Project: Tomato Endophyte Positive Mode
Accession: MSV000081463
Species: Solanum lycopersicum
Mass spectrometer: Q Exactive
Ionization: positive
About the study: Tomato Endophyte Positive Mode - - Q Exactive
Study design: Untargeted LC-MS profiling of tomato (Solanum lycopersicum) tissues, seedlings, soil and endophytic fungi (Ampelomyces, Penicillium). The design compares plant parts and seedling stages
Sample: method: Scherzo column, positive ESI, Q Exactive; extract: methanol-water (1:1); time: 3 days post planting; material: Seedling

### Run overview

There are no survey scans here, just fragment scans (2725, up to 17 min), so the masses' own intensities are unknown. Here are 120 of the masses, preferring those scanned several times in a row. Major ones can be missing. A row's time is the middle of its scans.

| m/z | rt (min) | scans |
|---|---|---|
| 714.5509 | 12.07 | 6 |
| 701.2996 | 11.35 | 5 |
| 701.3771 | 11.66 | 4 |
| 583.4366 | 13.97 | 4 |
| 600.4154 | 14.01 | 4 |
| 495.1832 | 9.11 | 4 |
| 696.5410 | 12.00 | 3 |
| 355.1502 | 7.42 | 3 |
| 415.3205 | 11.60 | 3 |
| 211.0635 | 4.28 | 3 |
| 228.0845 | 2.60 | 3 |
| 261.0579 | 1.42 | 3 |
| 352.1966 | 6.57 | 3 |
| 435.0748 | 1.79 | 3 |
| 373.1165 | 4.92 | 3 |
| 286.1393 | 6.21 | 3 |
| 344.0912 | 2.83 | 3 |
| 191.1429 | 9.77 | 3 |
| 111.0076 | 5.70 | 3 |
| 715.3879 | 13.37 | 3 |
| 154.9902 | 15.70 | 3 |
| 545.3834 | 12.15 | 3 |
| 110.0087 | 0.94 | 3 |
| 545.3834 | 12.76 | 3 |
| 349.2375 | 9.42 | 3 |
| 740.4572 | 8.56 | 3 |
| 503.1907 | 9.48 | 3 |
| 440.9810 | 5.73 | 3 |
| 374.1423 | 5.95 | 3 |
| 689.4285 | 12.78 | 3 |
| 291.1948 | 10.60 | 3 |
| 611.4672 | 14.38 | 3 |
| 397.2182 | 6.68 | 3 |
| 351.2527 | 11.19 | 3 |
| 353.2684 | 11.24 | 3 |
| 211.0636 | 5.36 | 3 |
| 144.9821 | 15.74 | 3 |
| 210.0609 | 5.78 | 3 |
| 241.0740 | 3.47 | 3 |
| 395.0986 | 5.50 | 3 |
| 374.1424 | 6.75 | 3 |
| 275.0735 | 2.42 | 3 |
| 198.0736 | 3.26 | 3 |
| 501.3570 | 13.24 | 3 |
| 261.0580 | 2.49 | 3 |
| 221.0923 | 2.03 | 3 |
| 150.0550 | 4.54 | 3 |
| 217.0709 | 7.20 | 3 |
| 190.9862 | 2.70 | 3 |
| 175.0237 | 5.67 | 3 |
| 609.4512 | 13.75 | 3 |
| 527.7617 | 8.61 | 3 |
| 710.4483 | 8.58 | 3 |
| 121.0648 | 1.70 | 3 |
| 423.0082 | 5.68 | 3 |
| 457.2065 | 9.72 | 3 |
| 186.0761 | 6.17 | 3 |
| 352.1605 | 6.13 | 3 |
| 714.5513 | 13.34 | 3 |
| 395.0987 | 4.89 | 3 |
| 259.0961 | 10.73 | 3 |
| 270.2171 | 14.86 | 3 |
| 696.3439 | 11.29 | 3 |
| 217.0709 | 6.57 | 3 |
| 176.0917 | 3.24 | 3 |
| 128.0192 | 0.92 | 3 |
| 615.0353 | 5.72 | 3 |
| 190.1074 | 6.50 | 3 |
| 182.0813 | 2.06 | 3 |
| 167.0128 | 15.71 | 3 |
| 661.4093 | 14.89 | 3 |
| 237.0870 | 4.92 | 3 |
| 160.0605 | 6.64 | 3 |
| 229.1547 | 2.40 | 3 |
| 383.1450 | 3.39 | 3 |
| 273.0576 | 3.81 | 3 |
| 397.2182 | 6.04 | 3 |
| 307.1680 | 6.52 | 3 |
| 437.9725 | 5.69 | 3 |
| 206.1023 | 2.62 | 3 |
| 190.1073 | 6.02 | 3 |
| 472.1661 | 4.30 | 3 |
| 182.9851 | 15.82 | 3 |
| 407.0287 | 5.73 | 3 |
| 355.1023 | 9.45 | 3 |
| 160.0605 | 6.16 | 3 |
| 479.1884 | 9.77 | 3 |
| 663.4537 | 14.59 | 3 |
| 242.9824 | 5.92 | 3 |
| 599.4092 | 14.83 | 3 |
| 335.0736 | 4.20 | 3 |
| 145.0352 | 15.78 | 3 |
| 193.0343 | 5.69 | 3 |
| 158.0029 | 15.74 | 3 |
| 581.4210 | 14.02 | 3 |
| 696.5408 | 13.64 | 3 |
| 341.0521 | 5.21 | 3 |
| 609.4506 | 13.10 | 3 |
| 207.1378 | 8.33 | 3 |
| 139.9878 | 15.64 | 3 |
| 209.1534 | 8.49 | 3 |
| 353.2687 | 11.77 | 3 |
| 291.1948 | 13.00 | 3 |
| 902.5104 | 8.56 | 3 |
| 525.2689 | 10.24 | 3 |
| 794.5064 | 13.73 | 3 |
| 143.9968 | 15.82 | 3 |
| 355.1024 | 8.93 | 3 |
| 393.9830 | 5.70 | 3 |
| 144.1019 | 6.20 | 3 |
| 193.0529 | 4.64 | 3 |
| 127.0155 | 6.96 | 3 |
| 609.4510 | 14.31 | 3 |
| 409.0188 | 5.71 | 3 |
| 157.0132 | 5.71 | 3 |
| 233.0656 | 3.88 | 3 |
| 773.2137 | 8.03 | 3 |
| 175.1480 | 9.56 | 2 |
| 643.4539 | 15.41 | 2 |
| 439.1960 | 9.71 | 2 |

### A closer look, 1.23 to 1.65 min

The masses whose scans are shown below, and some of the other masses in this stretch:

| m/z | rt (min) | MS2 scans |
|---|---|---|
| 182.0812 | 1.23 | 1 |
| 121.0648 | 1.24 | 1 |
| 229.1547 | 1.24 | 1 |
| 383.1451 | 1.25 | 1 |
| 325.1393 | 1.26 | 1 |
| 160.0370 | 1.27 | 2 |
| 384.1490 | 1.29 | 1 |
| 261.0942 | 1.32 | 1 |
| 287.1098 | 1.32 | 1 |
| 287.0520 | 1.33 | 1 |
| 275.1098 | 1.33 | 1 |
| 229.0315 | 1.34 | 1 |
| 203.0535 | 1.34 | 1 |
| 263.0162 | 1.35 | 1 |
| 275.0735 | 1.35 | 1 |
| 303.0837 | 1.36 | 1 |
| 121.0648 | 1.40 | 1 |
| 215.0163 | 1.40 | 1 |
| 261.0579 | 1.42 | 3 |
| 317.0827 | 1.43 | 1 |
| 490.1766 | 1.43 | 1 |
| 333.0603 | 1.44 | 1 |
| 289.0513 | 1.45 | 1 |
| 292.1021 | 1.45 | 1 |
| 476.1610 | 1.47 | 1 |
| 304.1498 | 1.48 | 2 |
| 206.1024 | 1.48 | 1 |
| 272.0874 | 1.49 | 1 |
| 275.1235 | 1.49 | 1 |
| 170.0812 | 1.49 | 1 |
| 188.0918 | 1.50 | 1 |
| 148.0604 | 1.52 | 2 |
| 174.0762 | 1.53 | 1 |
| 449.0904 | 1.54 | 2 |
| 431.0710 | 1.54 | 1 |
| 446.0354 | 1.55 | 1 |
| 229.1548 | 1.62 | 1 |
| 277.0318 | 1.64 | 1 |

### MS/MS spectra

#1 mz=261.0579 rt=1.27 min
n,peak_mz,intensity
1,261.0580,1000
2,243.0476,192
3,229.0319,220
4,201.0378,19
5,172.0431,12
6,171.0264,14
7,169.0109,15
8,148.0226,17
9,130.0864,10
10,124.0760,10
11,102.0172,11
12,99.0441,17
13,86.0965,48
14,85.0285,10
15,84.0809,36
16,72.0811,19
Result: Losses from the precursor: H2O to 243.0476, CH4O to 229.0319. Small ions: 99.0441 C5H7O2+.

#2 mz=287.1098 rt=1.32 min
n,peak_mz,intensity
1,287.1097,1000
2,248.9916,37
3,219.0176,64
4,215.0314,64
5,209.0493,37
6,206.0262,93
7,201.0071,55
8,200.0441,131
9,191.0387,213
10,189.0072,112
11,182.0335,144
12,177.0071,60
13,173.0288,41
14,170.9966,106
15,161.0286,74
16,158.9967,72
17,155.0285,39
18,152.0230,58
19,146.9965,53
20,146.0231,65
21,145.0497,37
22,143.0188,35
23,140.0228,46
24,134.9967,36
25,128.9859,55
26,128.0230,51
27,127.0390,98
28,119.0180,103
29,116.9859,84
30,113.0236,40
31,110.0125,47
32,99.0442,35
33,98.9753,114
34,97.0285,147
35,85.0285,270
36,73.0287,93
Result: Small ions: 99.0442 C5H7O2+, 97.0285 C5H5O2+, 85.0285 C4H5O2+, 73.0287 C3H5O2+.

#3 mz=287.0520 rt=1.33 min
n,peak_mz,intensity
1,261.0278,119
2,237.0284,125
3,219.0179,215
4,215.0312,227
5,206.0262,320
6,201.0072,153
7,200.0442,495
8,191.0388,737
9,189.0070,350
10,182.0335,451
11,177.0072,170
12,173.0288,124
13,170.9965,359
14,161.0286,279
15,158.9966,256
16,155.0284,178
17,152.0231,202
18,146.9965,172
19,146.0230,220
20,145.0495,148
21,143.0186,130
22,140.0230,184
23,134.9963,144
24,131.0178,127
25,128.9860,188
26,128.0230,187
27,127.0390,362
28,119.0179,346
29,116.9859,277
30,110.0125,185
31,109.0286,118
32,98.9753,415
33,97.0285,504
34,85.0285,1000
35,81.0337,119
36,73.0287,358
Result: Small ions: 127.0390 C6H7O3+, 109.0286 C6H5O2+, 97.0285 C5H5O2+, 85.0285 C4H5O2+, 81.0337 C5H5O+, 73.0287 C3H5O2+.

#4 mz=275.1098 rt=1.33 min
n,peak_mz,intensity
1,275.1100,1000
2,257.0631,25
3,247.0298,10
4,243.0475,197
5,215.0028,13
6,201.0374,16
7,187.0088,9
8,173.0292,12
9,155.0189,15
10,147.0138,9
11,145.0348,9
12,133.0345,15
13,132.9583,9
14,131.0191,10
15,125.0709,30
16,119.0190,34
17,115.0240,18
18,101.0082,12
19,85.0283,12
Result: Ion formula C10H20NaO7+; adduct and structure open. This ion alone may not settle the call.

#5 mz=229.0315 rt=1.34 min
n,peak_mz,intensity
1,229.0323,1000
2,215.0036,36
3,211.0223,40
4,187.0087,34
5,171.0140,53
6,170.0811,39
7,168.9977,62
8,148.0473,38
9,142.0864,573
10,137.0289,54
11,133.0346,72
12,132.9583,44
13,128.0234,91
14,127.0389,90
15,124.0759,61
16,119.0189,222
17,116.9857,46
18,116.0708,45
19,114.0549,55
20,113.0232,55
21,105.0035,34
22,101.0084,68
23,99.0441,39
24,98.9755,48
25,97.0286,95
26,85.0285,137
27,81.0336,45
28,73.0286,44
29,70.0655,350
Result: Small ions: 127.0389 C6H7O3+, 113.0232 C5H5O3+, 99.0441 C5H7O2+, 97.0286 C5H5O2+, 85.0285 C4H5O2+, 73.0286 C3H5O2+.

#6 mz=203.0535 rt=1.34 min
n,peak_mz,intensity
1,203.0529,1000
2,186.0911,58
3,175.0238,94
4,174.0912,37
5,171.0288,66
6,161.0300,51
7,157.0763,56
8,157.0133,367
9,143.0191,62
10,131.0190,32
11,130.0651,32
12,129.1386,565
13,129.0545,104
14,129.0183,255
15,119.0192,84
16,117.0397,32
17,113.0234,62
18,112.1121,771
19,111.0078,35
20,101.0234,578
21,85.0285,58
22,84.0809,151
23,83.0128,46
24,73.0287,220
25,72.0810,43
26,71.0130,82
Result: Small ions: 157.0763 C10H9N2+, 157.0133 C6H5O5+, 129.0545 C6H9O3+, 113.0234 C5H5O3+, 101.0234 C4H5O3+, 85.0285 C4H5O2+, 83.0128 C4H3O2+, 73.0287 C3H5O2+, 71.0130 C3H3O2+.

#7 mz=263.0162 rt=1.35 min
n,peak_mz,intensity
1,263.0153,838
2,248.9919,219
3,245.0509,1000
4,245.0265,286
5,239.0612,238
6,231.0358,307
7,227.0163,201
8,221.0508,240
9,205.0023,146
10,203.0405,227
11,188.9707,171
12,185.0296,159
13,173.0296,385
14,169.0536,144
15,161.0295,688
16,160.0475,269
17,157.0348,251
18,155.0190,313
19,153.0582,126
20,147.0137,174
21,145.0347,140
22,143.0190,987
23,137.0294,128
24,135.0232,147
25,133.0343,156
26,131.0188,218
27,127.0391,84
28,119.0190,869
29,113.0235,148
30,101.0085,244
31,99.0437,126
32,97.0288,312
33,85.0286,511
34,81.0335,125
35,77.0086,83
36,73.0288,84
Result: Small ions: 127.0391 C6H7O3+, 113.0235 C5H5O3+, 97.0288 C5H5O2+, 85.0286 C4H5O2+, 81.0335 C5H5O+, 73.0288 C3H5O2+.

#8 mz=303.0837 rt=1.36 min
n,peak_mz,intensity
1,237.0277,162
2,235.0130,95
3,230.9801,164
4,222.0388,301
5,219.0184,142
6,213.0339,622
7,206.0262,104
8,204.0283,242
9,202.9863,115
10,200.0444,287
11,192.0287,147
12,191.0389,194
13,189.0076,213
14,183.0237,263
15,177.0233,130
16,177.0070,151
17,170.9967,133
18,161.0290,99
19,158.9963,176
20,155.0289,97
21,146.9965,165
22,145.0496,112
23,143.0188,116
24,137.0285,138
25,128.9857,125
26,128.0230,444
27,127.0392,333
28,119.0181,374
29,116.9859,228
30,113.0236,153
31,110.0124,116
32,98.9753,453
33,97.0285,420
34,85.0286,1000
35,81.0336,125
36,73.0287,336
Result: Small ions: 127.0392 C6H7O3+, 113.0236 C5H5O3+, 97.0285 C5H5O2+, 85.0286 C4H5O2+, 81.0336 C5H5O+, 73.0287 C3H5O2+.

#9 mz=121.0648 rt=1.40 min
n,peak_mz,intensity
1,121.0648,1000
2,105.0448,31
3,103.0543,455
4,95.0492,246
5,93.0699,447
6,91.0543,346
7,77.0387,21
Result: Ion formula C8H9O+; adduct and structure open. Confidence 1.00.
Peak assignments:
  77.0387 = C6H5+ (loss of C2H4O)
  91.0543 = C7H7+ (loss of CH2O)
  93.0699 = C7H9+ (loss of CO)
  95.0492 = C6H7O+ (loss of C2H2)
  103.0543 = C8H7+ (loss of H2O)
  121.0648 = precursor

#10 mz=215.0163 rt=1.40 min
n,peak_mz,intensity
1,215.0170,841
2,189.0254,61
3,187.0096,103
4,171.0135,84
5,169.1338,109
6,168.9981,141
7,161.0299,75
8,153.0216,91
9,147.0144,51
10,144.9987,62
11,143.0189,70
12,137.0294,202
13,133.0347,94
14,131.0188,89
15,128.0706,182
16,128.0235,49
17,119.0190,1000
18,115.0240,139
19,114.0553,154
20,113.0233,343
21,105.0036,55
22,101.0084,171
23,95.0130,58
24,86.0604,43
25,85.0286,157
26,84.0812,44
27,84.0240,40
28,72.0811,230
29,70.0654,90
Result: Reads as inorganic or metal-containing ion. This scan alone may not settle the call. Confidence 0.78.

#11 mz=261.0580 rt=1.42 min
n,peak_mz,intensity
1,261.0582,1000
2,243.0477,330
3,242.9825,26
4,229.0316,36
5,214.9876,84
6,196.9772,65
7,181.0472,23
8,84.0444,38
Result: Ion C8H14NaO8+, likely [M+Na]+ of C8H14O8; structure open. Confidence 0.99.
Peak assignments:
  181.0472 = C7H10NaO4+ (loss of CH4O4)
  229.0316 = C7H10NaO7+ (loss of CH4O)
  243.0477 = C8H12NaO7+ (loss of H2O)
  261.0582 = precursor

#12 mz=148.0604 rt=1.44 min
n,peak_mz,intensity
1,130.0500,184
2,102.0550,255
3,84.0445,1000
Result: [M+H]+ of C5H9NO4: glutamic acid, NC(CCC(=O)O)C(=O)O. Confidence 0.94. Class: Carboxylic acids and derivatives.
Peak assignments:
  84.0445 = C4H6NO+ (loss of CH2O2 + H2O)
  102.0550 = C4H8NO2+ (loss of CH2O2)
  130.0500 = C5H8NO3+ (loss of H2O)
Candidates for C5H9NO4 [M+H]+, with the chance of each:
  glutamic acid, NC(CCC(=O)O)C(=O)O 0.94
  something else 0.06

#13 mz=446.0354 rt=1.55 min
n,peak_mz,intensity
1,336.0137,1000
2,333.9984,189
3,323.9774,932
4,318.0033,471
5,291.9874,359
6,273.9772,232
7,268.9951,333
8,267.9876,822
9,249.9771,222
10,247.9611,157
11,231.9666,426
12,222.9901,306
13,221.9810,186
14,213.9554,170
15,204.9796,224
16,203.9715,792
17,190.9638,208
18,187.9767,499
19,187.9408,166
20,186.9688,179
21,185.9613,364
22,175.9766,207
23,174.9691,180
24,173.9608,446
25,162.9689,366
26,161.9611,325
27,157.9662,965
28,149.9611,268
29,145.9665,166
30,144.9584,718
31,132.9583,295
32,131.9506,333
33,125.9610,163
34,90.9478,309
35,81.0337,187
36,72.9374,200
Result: Reads as inorganic or metal-containing ion. Confidence 0.80.

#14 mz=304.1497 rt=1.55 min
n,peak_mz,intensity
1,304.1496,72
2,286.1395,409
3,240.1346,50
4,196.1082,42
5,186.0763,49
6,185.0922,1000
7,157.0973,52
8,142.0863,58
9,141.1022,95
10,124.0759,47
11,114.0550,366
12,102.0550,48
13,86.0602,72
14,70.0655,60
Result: [M+H]+ of C12H21N3O6, probably Nicotianamine, NC(CCNC(CCN1CCC1C(=O)O)C(=O)O)C(=O)O. Confidence 0.75. Class: Carboxylic acids and derivatives.
Peak assignments:
  70.0655 = C4H8N+
  86.0602 = C4H8NO+
  102.0550 = C4H8NO2+
  114.0550 = C5H8NO2+ (*CN1CCC1C(=O)O)
  124.0759 = C7H10NO+ (loss of C5H12N2O5)
  141.1022 = C7H13N2O+ (loss of C5H9NO5)
  142.0863 = C7H12NO2+ (loss of C5H10N2O4)
  157.0973 = C7H13N2O2+ (loss of C5H9NO4)
  185.0922 = C8H13N2O3+ (loss of C4H9NO3)
  186.0763 = C8H12NO4+ (*C(CCN1CCC1C(=O)O)C(=O)O)
  196.1082 = C9H14N3O2+ (loss of C3H8O4)
  240.1346 = C11H18N3O3+ (loss of CH2O2 + H2O)
  286.1395 = C12H20N3O5+ (loss of H2O)
  304.1496 = precursor
Candidates for C12H21N3O6 [M+H]+, with the chance of each:
  Nicotianamine, NC(CCNC(CCN1CCC1C(=O)O)C(=O)O)C(=O)O 0.75
  something else 0.25

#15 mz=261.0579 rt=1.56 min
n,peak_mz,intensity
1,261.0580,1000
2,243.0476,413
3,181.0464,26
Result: Ion C8H14NaO8+, likely [M+Na]+ of C8H14O8; structure open. Confidence 0.97.
Peak assignments:
  181.0464 = C7H10NaO4+ (loss of CH4O4)
  243.0476 = C8H12NaO7+ (loss of H2O)
  261.0580 = precursor

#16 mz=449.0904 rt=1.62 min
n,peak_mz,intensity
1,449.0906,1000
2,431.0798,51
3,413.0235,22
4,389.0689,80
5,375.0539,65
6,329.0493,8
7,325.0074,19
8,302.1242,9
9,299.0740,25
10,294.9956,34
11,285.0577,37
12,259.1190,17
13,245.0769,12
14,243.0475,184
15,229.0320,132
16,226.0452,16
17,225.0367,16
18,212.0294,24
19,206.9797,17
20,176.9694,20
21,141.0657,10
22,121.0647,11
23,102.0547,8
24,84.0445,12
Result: Ion formula probably C15H22NaO14+. Confidence 0.70.
Peak assignments:
  121.0647 = C8H9O+
  225.0367 = C8H10NaO6+
  229.0320 = C7H10NaO7+
  243.0475 = C8H12NaO7+
  285.0577 = C10H14NaO8+ (loss of C5H8O6)
  299.0740 = C11H16NaO8+ (loss of C4H6O6)
  389.0689 = C13H18NaO12+ (loss of C2H4O2)
  431.0798 = C15H20NaO13+ (loss of H2O)
  449.0906 = precursor

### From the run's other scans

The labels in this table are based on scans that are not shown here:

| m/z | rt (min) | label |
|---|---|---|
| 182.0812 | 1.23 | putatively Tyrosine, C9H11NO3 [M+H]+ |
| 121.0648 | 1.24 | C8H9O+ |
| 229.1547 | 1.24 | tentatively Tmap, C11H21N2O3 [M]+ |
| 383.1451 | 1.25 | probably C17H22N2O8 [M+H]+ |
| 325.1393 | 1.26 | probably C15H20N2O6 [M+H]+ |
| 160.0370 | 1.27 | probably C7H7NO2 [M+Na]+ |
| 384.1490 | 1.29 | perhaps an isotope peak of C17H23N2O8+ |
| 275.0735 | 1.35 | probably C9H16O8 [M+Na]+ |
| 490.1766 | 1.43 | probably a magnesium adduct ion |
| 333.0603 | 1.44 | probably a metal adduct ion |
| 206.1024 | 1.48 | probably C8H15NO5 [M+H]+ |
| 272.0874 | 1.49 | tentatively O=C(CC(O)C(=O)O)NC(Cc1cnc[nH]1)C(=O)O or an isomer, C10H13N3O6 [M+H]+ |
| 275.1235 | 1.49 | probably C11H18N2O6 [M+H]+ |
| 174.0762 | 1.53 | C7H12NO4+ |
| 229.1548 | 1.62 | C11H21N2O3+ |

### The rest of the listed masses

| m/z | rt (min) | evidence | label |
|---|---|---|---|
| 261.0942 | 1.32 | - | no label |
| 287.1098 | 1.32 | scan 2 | no label |
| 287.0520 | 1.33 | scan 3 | no label |
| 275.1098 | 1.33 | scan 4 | probably C10H20NaO7+ |
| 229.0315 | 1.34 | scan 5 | no label |
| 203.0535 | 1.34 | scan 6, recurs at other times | no label (perhaps background, or a peak's tail) |
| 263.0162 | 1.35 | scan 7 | no label |
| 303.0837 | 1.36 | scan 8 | no label |
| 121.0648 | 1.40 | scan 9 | C8H9O+ |
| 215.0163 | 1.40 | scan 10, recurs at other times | probably an inorganic or metal-containing ion (perhaps background, or a peak's tail) |
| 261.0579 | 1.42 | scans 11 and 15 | probably C8H14O8 [M+Na]+ |
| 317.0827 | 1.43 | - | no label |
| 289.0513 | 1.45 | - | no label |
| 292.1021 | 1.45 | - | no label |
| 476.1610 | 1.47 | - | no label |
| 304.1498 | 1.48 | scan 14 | likely Nicotianamine, C12H21N3O6 [M+H]+ |
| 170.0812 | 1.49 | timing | probably [M+H-2H2O]+ of the molecule that gives 206.1024 (C8H15NO5) |
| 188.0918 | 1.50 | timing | probably [M+H-H2O]+ of the molecule that gives 206.1024 (C8H15NO5) |
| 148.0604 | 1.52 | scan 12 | glutamic acid, C5H9NO4 [M+H]+ |
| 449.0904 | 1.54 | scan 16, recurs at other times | tentatively C15H22NaO14+ (perhaps background, or a peak's tail) |
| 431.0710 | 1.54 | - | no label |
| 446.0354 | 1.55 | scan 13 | probably an inorganic or metal-containing ion |
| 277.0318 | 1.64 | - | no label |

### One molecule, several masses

- At 1.48 min, 3 masses probably come from one molecule, C8H15NO5: 206.1024 [M+H]+, 188.0918 [M+H-H2O]+ and 170.0812 [M+H-2H2O]+.